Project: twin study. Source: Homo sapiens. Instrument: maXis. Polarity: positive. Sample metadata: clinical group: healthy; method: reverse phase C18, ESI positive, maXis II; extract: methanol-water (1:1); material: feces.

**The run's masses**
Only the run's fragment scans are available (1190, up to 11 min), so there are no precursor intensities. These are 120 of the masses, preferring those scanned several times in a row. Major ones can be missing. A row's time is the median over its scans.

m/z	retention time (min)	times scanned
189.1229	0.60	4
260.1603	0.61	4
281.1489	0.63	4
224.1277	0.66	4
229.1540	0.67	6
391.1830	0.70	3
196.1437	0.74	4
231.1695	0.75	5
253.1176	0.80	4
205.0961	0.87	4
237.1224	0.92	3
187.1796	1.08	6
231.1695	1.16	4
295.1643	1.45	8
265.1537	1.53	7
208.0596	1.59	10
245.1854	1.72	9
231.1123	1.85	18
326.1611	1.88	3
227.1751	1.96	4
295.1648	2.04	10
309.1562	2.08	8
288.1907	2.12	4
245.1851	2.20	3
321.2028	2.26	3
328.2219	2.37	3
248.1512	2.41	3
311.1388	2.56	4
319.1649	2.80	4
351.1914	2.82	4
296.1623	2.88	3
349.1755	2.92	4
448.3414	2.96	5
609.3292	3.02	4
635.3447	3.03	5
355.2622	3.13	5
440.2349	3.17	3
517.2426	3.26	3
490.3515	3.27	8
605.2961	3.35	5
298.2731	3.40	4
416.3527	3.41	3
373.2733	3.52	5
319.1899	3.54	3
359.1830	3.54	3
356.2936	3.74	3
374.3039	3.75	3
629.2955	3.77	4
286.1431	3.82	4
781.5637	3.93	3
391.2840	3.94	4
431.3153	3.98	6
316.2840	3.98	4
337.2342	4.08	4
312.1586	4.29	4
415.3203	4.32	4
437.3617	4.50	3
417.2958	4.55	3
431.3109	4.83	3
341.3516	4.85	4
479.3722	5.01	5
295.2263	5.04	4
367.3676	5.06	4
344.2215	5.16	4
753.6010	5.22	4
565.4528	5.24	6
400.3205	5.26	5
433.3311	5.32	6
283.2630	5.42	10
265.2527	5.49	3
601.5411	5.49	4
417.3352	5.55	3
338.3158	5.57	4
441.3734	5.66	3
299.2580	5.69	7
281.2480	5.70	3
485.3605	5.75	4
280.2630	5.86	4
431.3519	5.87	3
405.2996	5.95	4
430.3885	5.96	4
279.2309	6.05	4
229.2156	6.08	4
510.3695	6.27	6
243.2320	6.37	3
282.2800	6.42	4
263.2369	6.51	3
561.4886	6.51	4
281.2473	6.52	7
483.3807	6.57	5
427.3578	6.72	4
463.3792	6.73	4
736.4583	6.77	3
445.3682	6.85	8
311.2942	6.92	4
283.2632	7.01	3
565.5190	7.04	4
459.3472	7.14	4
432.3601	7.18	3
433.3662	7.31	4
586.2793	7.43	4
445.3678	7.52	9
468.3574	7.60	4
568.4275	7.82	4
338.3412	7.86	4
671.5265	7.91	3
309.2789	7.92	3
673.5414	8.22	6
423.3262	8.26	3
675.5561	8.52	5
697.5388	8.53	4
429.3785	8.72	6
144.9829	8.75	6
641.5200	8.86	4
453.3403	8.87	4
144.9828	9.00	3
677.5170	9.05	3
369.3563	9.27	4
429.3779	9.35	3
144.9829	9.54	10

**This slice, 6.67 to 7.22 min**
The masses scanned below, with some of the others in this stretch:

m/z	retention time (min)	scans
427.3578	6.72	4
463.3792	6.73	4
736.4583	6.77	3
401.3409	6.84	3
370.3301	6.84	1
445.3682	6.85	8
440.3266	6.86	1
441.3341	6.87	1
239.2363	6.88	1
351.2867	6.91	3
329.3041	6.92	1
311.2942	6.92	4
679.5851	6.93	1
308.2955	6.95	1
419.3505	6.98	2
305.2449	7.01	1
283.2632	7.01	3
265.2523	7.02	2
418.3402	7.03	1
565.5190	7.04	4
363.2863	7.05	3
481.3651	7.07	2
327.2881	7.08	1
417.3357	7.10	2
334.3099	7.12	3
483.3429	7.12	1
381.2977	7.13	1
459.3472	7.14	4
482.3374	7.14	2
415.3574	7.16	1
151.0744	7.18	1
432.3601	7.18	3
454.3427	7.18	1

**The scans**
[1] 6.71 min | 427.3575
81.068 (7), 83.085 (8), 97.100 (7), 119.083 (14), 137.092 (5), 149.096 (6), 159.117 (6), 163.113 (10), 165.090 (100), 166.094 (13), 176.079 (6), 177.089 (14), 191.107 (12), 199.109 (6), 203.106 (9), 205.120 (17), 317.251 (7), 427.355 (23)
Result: The ion is C29H47O2+. Class: Prenol lipids.
Ranked candidates for C29H46O2 [M+H]+: CC(C)=CCCC(C)=CCCC(C)CCCC1(C)CCc2c(C)c(O)c(C)c(C)c2O1: 0.28; not listed: 0.72
Fragment ions: 81.068 C6H9+; 83.085 C6H11+; 97.100 C7H13+; 119.083 C9H11+; 149.096 C10H13O+; 159.117 C12H15+; 165.090 C10H13O2+; 177.089 C11H13O2+; 191.107 C12H15O2+; 199.109 C14H15O+; 203.106 C13H15O2+; 205.120 C13H17O2+; 427.355 precursor

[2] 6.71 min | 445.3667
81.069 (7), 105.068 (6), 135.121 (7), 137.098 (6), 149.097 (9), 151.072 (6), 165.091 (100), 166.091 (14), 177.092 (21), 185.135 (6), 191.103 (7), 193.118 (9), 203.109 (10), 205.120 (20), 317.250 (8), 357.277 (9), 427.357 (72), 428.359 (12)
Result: The ion is C29H49O3+. Class: Prenol lipids.
Fragment ions: 81.069 C6H9+; 105.068 C8H9+; 165.091 C10H13O2+; 205.120 C13H17O2+; 357.277 C24H37O2+; 427.357 C29H47O2+

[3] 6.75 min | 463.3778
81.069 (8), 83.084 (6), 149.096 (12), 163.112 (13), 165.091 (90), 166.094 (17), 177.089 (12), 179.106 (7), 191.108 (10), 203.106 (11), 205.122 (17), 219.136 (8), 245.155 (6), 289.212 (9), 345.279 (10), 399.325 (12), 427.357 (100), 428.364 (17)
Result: Tentatively Cc1c(C)c2c(c(C)c1O)CCC(C)(CCCC(C)CCCC(C)(O)CCCC(C)(C)O)O2 or a related isomer (C29H50O4, [M+H]+). Class: Prenol lipids.
Ranked candidates for C29H50O4 [M+H]+: Cc1c(C)c2c(c(C)c1O)CCC(C)(CCCC(C)CCCC(C)(O)CCCC(C)(C)O)O2: 0.37; CC1=C(C)C(=O)C(CCC(C)(O)CCCC(C)CCCC(C)CCCC(C)(C)O)=C(C)C1=O: 0.10; Cc1c(C)c2c(c(C)c1O)CCC(C)(CCCC(C)CC(O)CC(C)CCCC(C)(C)O)O2: 0.09; Cc1c(C)c2c(c(C)c1O)CC(O)C(C)(CCCC(C)CCCC(C)CCCC(C)CO)O2 (in silico): 0.04; not listed: 0.40
Fragment ions: 81.069 C6H9+; 83.084 C6H11+; 149.096 C10H13O+; 163.112 C11H15O+; 165.091 C10H13O2+; 177.089 C11H13O2+; 179.106 C11H15O2+; 203.106 C13H15O2+; 205.122 C13H17O2+; 219.136 C14H19O2+; 289.212 C19H29O2+; 345.279 C23H37O2+; 399.325 C27H43O2+; 427.357 C29H47O2+

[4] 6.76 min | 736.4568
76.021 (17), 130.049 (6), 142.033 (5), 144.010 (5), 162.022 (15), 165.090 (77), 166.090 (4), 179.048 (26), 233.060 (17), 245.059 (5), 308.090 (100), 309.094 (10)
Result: Likely formula C39H65N3O8S ([M+H]+, ion C39H66N3O8S+). A better scan would help confirm this.
Fragment ions: 76.021 C2H6NS+; 130.049 C5H8NO3+; 142.033 C2H8NO6+; 144.010 C5H6NO2S+; 162.022 C5H8NO3S+; 165.090 C10H13O2+

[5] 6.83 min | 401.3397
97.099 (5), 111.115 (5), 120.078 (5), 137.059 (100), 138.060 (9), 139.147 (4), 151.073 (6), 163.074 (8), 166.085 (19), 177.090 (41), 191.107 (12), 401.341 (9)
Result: Likely formula C27H44O2 ([M+H]+, ion C27H45O2+). Class: Prenol lipids.
Fragment ions: 97.099 C7H13+; 111.115 C8H15+; 137.059 C8H9O2+; 139.147 C10H19+; 151.073 C9H11O2+; 163.074 C10H11O2+; 177.090 C11H13O2+; 401.341 precursor

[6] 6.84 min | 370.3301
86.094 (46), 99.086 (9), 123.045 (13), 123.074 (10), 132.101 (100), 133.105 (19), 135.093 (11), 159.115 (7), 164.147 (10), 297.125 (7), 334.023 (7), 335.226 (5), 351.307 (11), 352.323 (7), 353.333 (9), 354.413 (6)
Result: The ion is C22H44NO3+. A better scan would help confirm this.
Fragment ions: 132.101 C6H14NO2+; 159.115 C12H15+

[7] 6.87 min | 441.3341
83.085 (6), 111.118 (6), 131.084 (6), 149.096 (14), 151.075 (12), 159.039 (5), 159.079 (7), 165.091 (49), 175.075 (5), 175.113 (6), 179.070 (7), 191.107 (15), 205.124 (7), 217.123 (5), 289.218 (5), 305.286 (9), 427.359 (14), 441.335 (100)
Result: Tentative composition C29H45O3+.
Ranked candidates for C29H44O3 [M+H]+: 13'-hydroxy-alpha-tocotrienol, CC(=CCCC(C)=CCCC(C)=CCCC1(C)CCc2c(C)c(O)c(C)c(C)c2O1)CO: 0.14; CCC(=CCCC(C)=CCCC(C)=CCCC1(C)CCc2c(C)c(O)cc(C)c2O1)CO: 0.06; not listed: 0.80
Fragment ions: 83.085 C6H11+; 131.084 C10H11+; 149.096 C10H13O+; 151.075 C9H11O2+; 159.079 C11H11O+; 165.091 C10H13O2+; 175.075 C11H11O2+; 179.070 C10H11O3+; 191.107 C12H15O2+; 217.123 C14H17O2+; 441.335 precursor

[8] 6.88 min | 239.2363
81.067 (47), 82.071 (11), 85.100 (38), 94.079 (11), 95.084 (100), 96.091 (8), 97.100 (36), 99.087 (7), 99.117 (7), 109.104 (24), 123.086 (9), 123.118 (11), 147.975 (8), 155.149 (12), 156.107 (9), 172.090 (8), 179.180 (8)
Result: The ion is C16H31O+. A better scan would help confirm this.
Ranked candidates for C16H32O2 [M+H-H2O]+: Palmitic acid, CCCCCCCCCCCCCCCC(=O)O: 0.32; 2,3-dimethyltetradecanoic acid, CCCCCCCCCCCC(C)C(C)C(=O)O: 0.06; not listed: 0.62
Fragment ions: 85.100 C6H13+; 95.084 C7H11+; 97.100 C7H13+; 99.117 C7H15+

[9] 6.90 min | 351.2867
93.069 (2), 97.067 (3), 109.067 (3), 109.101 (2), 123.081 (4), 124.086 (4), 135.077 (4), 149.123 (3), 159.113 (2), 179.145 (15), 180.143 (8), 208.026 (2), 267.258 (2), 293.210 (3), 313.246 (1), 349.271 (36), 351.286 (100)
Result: The ion is C20H40NaO3+. This ion alone may not settle the call.

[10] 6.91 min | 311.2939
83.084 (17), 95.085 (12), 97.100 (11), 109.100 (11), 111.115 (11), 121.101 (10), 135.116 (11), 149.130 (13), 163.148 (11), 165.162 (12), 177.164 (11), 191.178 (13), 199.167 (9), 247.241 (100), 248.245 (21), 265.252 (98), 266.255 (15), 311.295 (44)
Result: Likely formula C20H38O2 ([M+H]+, ion C20H39O2+). Class: Fatty Acyls.
Fragment ions: 83.084 C6H11+; 95.085 C7H11+; 97.100 C7H13+; 109.100 C8H13+; 111.115 C8H15+; 121.101 C9H13+; 135.116 C10H15+; 149.130 C11H17+; 163.148 C12H19+; 165.162 C12H21+; 199.167 C12H23O2+; 247.241 C18H31+; 265.252 C18H33O+; 311.295 precursor

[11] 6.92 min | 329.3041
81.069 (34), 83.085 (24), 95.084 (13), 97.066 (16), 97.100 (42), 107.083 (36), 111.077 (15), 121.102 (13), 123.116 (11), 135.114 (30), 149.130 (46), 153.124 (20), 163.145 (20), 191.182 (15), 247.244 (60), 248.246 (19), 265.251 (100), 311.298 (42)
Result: Likely formula C20H40O3 ([M+H]+, ion C20H41O3+).

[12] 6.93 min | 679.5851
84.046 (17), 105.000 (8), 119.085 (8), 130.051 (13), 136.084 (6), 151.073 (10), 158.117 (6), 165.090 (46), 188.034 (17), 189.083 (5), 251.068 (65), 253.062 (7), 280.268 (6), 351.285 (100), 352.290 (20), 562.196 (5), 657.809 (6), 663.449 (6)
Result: Appears at about the same time as scan 11, and together they fit one molecule, C20H40O3, as [M+H]+ there and [2M+Na]+ here. That would make the ion C40H80NaO6+.
Fragment ions: 119.085 C9H11+; 151.073 C7H12NaO2+; 165.090 C10H13O2+

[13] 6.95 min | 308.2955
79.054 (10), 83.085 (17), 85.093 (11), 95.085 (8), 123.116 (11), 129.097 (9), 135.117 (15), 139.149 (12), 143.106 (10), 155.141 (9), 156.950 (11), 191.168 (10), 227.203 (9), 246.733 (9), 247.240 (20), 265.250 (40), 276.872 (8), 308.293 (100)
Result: Tentative composition C20H38NO+. A better scan would help confirm this.

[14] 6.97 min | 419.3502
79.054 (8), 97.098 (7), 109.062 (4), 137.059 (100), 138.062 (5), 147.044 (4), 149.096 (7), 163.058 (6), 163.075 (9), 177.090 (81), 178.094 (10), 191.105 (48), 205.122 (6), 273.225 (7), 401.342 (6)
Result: The ion is C27H47O3+. Class: Prenol lipids.
Fragment ions: 79.054 C6H7+; 137.059 C8H9O2+; 147.044 C9H7O2+; 149.096 C10H13O+; 163.075 C10H11O2+; 177.090 C11H13O2+; 191.105 C12H15O2+; 205.122 C13H17O2+; 401.342 C27H45O2+

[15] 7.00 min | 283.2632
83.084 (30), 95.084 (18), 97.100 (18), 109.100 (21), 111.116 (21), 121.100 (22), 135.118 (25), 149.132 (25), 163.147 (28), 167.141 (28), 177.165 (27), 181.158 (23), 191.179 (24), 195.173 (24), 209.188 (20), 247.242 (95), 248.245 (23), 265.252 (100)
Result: Likely formula C18H34O2 ([M+H]+, ion C18H35O2+).
Fragment ions: 83.084 C6H11+; 95.084 C7H11+; 97.100 C7H13+; 109.100 C8H13+; 111.116 C8H15+; 121.100 C9H13+; 149.132 C11H17+; 167.141 C11H19O+; 181.158 C12H21O+; 195.173 C13H23O+; 209.188 C14H25O+; 247.242 C18H31+; 265.252 C18H33O+

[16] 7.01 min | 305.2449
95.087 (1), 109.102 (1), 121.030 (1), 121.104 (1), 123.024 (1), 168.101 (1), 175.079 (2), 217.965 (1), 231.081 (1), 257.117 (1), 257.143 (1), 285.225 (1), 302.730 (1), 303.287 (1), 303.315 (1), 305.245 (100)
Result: Elutes with scan 15, and the two masses fit one molecule, C18H34O2, as [M+H]+ there and [M+Na]+ here. The ion is then C18H34NaO2+.

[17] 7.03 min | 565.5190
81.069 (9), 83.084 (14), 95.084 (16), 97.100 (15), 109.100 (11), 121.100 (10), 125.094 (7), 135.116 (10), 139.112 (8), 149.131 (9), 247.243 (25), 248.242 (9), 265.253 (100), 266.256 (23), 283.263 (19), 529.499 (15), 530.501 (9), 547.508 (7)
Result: Comes out with scan 15, and together they fit one molecule, C18H34O2, as [M+H]+ there and [2M+H]+ here. The ion is then C36H69O4+.

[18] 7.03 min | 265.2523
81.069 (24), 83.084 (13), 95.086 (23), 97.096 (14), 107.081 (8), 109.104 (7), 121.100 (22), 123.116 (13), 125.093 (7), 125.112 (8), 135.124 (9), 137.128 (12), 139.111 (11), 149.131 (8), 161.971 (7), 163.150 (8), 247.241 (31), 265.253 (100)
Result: Elutes with scan 15, and the two masses fit one molecule, C18H34O2, as [M+H]+ there and [M+H-H2O]+ here. Without that clue: Losses from the precursor: H2O to 247.241. Formula candidates: C18H33O+ 0.91. Under C18H33O+: assigned ions: 247.241 C18H31+, 149.131 C11H17+, 139.111 C9H15O+, 123.116 C9H15+, 121.100 C9H13+, 95.086 C7H11+, 83.084 C6H11+, 81.069 C6H9+. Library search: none.

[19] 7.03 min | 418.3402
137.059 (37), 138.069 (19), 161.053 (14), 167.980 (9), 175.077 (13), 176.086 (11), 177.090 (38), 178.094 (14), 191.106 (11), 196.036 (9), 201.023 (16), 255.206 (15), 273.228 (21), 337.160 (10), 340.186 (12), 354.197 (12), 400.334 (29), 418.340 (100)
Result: Tentative composition C27H45O3+. The selected precursor is its M+1 isotope peak.

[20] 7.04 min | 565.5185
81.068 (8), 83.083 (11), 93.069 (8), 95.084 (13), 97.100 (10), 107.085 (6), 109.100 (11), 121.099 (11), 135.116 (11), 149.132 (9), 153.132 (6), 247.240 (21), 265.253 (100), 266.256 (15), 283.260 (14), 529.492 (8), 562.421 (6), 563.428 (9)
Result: Elutes with scan 15, and together they fit one molecule, C18H34O2, as [M+H]+ there and [2M+H]+ here. That would make the ion C36H69O4+.

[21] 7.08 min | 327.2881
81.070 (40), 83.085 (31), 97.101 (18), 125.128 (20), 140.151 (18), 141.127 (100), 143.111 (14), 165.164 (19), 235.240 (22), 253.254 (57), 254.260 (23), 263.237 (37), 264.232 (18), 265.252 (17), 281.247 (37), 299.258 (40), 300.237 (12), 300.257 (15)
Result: Tentative composition C20H39O3+.
Fragment ions: 81.070 C6H9+; 83.085 C6H11+; 97.101 C7H13+; 141.127 C9H17O+; 165.164 C12H21+; 235.240 C17H31+; 263.237 C18H31O+; 265.252 C18H33O+; 281.247 C18H33O2+; 299.258 C18H35O3+

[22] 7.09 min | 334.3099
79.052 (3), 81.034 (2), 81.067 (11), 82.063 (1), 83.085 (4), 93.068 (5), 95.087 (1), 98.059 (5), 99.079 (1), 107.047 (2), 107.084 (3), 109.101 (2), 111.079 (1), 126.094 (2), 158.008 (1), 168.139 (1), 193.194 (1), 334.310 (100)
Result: Tentative composition C22H40NO+. A better scan would help confirm this.

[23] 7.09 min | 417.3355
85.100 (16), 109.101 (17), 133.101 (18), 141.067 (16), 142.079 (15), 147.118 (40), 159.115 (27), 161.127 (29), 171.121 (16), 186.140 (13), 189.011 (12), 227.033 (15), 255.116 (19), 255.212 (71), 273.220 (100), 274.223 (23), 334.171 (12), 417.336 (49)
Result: Tentatively Tigogenin, CC1CCC2(OC1)OC1CC3C4CCC5CC(O)CCC5(C)C4CCC3(C)C1C2C or a related isomer (C27H44O3, [M+H]+).

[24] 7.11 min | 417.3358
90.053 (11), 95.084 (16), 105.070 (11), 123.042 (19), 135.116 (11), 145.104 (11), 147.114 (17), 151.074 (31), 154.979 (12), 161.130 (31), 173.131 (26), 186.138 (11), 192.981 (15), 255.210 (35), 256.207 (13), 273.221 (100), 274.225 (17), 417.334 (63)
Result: The ion is C27H45O3+.
Ranked candidates for C27H44O3 [M+H]+: CC1CCC2(OC1)OC1CC3C4CCC5CCC(O)CC5(C)C4CCC3(C)C1C2C: 0.19; Tigogenin, CC1CCC2(OC1)OC1CC3C4CCC5CC(O)CCC5(C)C4CCC3(C)C1C2C: 0.11; CC1COC(C2OC3CC4C5CCC6CC(O)CCC6(C)C5CCC4(C)C3C2C)C1: 0.06; CC1CCC2(OC1)OC1CC3C4CCC5CCCCC5(C)C4CC(O)C3(C)C1C2C: 0.05; CC1CCC2(OC1)OC1CC3C4CCC5C(O)CCCC5(C)C4CCC3(C)C1C2C: 0.05; not listed: 0.54
Fragment ions: 95.084 C7H11+; 105.070 C8H9+; 123.042 C7H7O2+; 135.116 C10H15+; 151.074 C9H11O2+; 161.130 C12H17+; 173.131 C13H17+; 255.210 C19H27+; 273.221 C19H29O+; 417.334 precursor

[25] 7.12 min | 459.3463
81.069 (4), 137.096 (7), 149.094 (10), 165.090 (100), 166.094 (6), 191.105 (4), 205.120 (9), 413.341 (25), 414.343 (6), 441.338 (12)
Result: The ion is C29H47O4+. Class: Prenol lipids.
Fragment ions: 81.069 C6H9+; 137.096 C9H13O+; 149.094 C10H13O+; 165.090 C10H13O2+; 191.105 C12H15O2+; 205.120 C13H17O2+; 413.341 C28H45O2+

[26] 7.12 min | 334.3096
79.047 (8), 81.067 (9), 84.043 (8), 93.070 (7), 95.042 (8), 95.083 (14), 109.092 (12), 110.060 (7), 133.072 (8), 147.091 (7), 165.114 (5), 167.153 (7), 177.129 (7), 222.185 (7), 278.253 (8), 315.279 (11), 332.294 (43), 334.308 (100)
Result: Tentative composition C22H40NO+.

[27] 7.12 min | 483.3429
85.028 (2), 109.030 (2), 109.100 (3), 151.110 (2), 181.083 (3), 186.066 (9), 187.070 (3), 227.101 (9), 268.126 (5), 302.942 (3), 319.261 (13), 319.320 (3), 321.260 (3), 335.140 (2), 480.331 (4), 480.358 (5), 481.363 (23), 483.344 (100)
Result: Tentative composition C29H48NaO4+. This ion alone may not settle the call.

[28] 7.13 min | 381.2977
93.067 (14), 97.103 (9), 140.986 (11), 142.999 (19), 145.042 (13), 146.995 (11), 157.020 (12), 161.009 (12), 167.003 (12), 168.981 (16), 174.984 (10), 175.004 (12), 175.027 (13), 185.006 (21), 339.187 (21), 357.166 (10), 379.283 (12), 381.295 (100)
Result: The ion is C21H42NaO4+. This ion alone may not settle the call. Some main peaks are unassigned, so the spectrum may be mixed.

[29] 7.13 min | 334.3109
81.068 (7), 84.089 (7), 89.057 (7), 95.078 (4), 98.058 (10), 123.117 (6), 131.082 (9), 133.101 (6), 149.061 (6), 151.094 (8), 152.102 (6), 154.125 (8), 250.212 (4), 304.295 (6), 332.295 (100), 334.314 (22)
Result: Tentative composition C22H40NO+. A better scan would help confirm this.

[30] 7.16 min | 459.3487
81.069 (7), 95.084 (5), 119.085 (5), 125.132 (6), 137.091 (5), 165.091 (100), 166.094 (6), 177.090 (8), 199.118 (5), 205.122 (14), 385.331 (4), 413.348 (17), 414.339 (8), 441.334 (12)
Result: The ion is C29H47O4+. A better scan would help confirm this.
Fragment ions: 81.069 C6H9+; 95.084 C7H11+; 119.085 C9H11+; 125.132 C9H17+; 165.091 C10H13O2+; 177.090 C11H13O2+; 205.122 C13H17O2+; 441.334 C29H45O3+

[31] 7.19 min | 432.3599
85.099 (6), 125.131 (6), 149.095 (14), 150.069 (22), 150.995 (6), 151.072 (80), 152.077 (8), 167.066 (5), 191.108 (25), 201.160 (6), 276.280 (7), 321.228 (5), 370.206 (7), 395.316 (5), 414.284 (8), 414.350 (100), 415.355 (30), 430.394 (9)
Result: Losses from the precursor: H2O to 414.350. Low-mass fragments fit 125.131 C9H17+. No formula scored well. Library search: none.

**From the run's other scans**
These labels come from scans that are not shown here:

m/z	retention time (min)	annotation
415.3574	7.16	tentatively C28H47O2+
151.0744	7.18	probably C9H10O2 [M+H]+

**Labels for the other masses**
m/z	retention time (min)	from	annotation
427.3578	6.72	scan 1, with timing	probably [M+H-2H2O]+ of the molecule that gives 463.3792 (C29H50O4)
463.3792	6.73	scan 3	tentatively Cc1c(C)c2c(c(C)c1O)CCC(C)(CCCC(C)CCCC(C)(O)CCCC(C)(C)O)O2 or an isomer, C29H50O4 [M+H]+
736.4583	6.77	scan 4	probably C39H65N3O8S [M+H]+
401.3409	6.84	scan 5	probably C27H44O2 [M+H]+
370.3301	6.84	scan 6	probably C22H44NO3+
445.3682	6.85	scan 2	C29H49O3+
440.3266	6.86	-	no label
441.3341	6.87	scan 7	tentatively C29H45O3+
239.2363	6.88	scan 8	probably C16H31O+
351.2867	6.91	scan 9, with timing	probably [M+Na]+ of the molecule that gives 329.3041 (C20H40O3)
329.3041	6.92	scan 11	probably C20H40O3 [M+H]+
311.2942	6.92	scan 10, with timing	probably [M+H-H2O]+ of the molecule that gives 329.3041 (C20H40O3)
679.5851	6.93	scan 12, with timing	probably [2M+Na]+ of the molecule that gives 329.3041 (C20H40O3)
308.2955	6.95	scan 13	tentatively C20H38NO+
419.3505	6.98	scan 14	C27H47O3+
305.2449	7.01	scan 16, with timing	probably [M+Na]+ of the molecule that gives 283.2632 (C18H34O2)
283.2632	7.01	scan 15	probably C18H34O2 [M+H]+
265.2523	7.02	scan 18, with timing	probably [M+H-H2O]+ of the molecule that gives 283.2632 (C18H34O2)
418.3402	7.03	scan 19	perhaps an isotope peak of C27H45O3+
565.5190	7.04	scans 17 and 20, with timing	probably [2M+H]+ of the molecule that gives 283.2632 (C18H34O2)
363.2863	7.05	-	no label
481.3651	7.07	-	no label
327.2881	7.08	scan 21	tentatively C20H39O3+
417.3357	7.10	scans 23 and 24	tentatively Tigogenin or an isomer, C27H44O3 [M+H]+
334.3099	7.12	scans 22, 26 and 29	tentatively C22H40NO+
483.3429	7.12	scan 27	tentatively C29H48NaO4+
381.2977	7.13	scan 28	probably C21H42NaO4+ (the spectrum may be mixed)
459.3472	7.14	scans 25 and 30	C29H47O4+
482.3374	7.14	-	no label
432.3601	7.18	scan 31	no label
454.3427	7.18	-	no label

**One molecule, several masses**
- At 6.73 min, 2 masses probably come from one molecule, tentatively Cc1c(C)c2c(c(C)c1O)CCC(C)(CCCC(C)CCCC(C)(O)CCCC(C)(C)O)O2 or an isomer (C29H50O4): 463.3792 [M+H]+ and 427.3578 [M+H-2H2O]+.
- At 6.92 min, 4 masses probably come from one molecule, C20H40O3: 329.3041 [M+H]+, 351.2867 [M+Na]+, 311.2942 [M+H-H2O]+ and 679.5851 [2M+Na]+.
- At 7.01 min, 4 masses probably come from one molecule, C18H34O2: 283.2632 [M+H]+, 305.2449 [M+Na]+, 265.2523 [M+H-H2O]+ and 565.5190 [2M+H]+.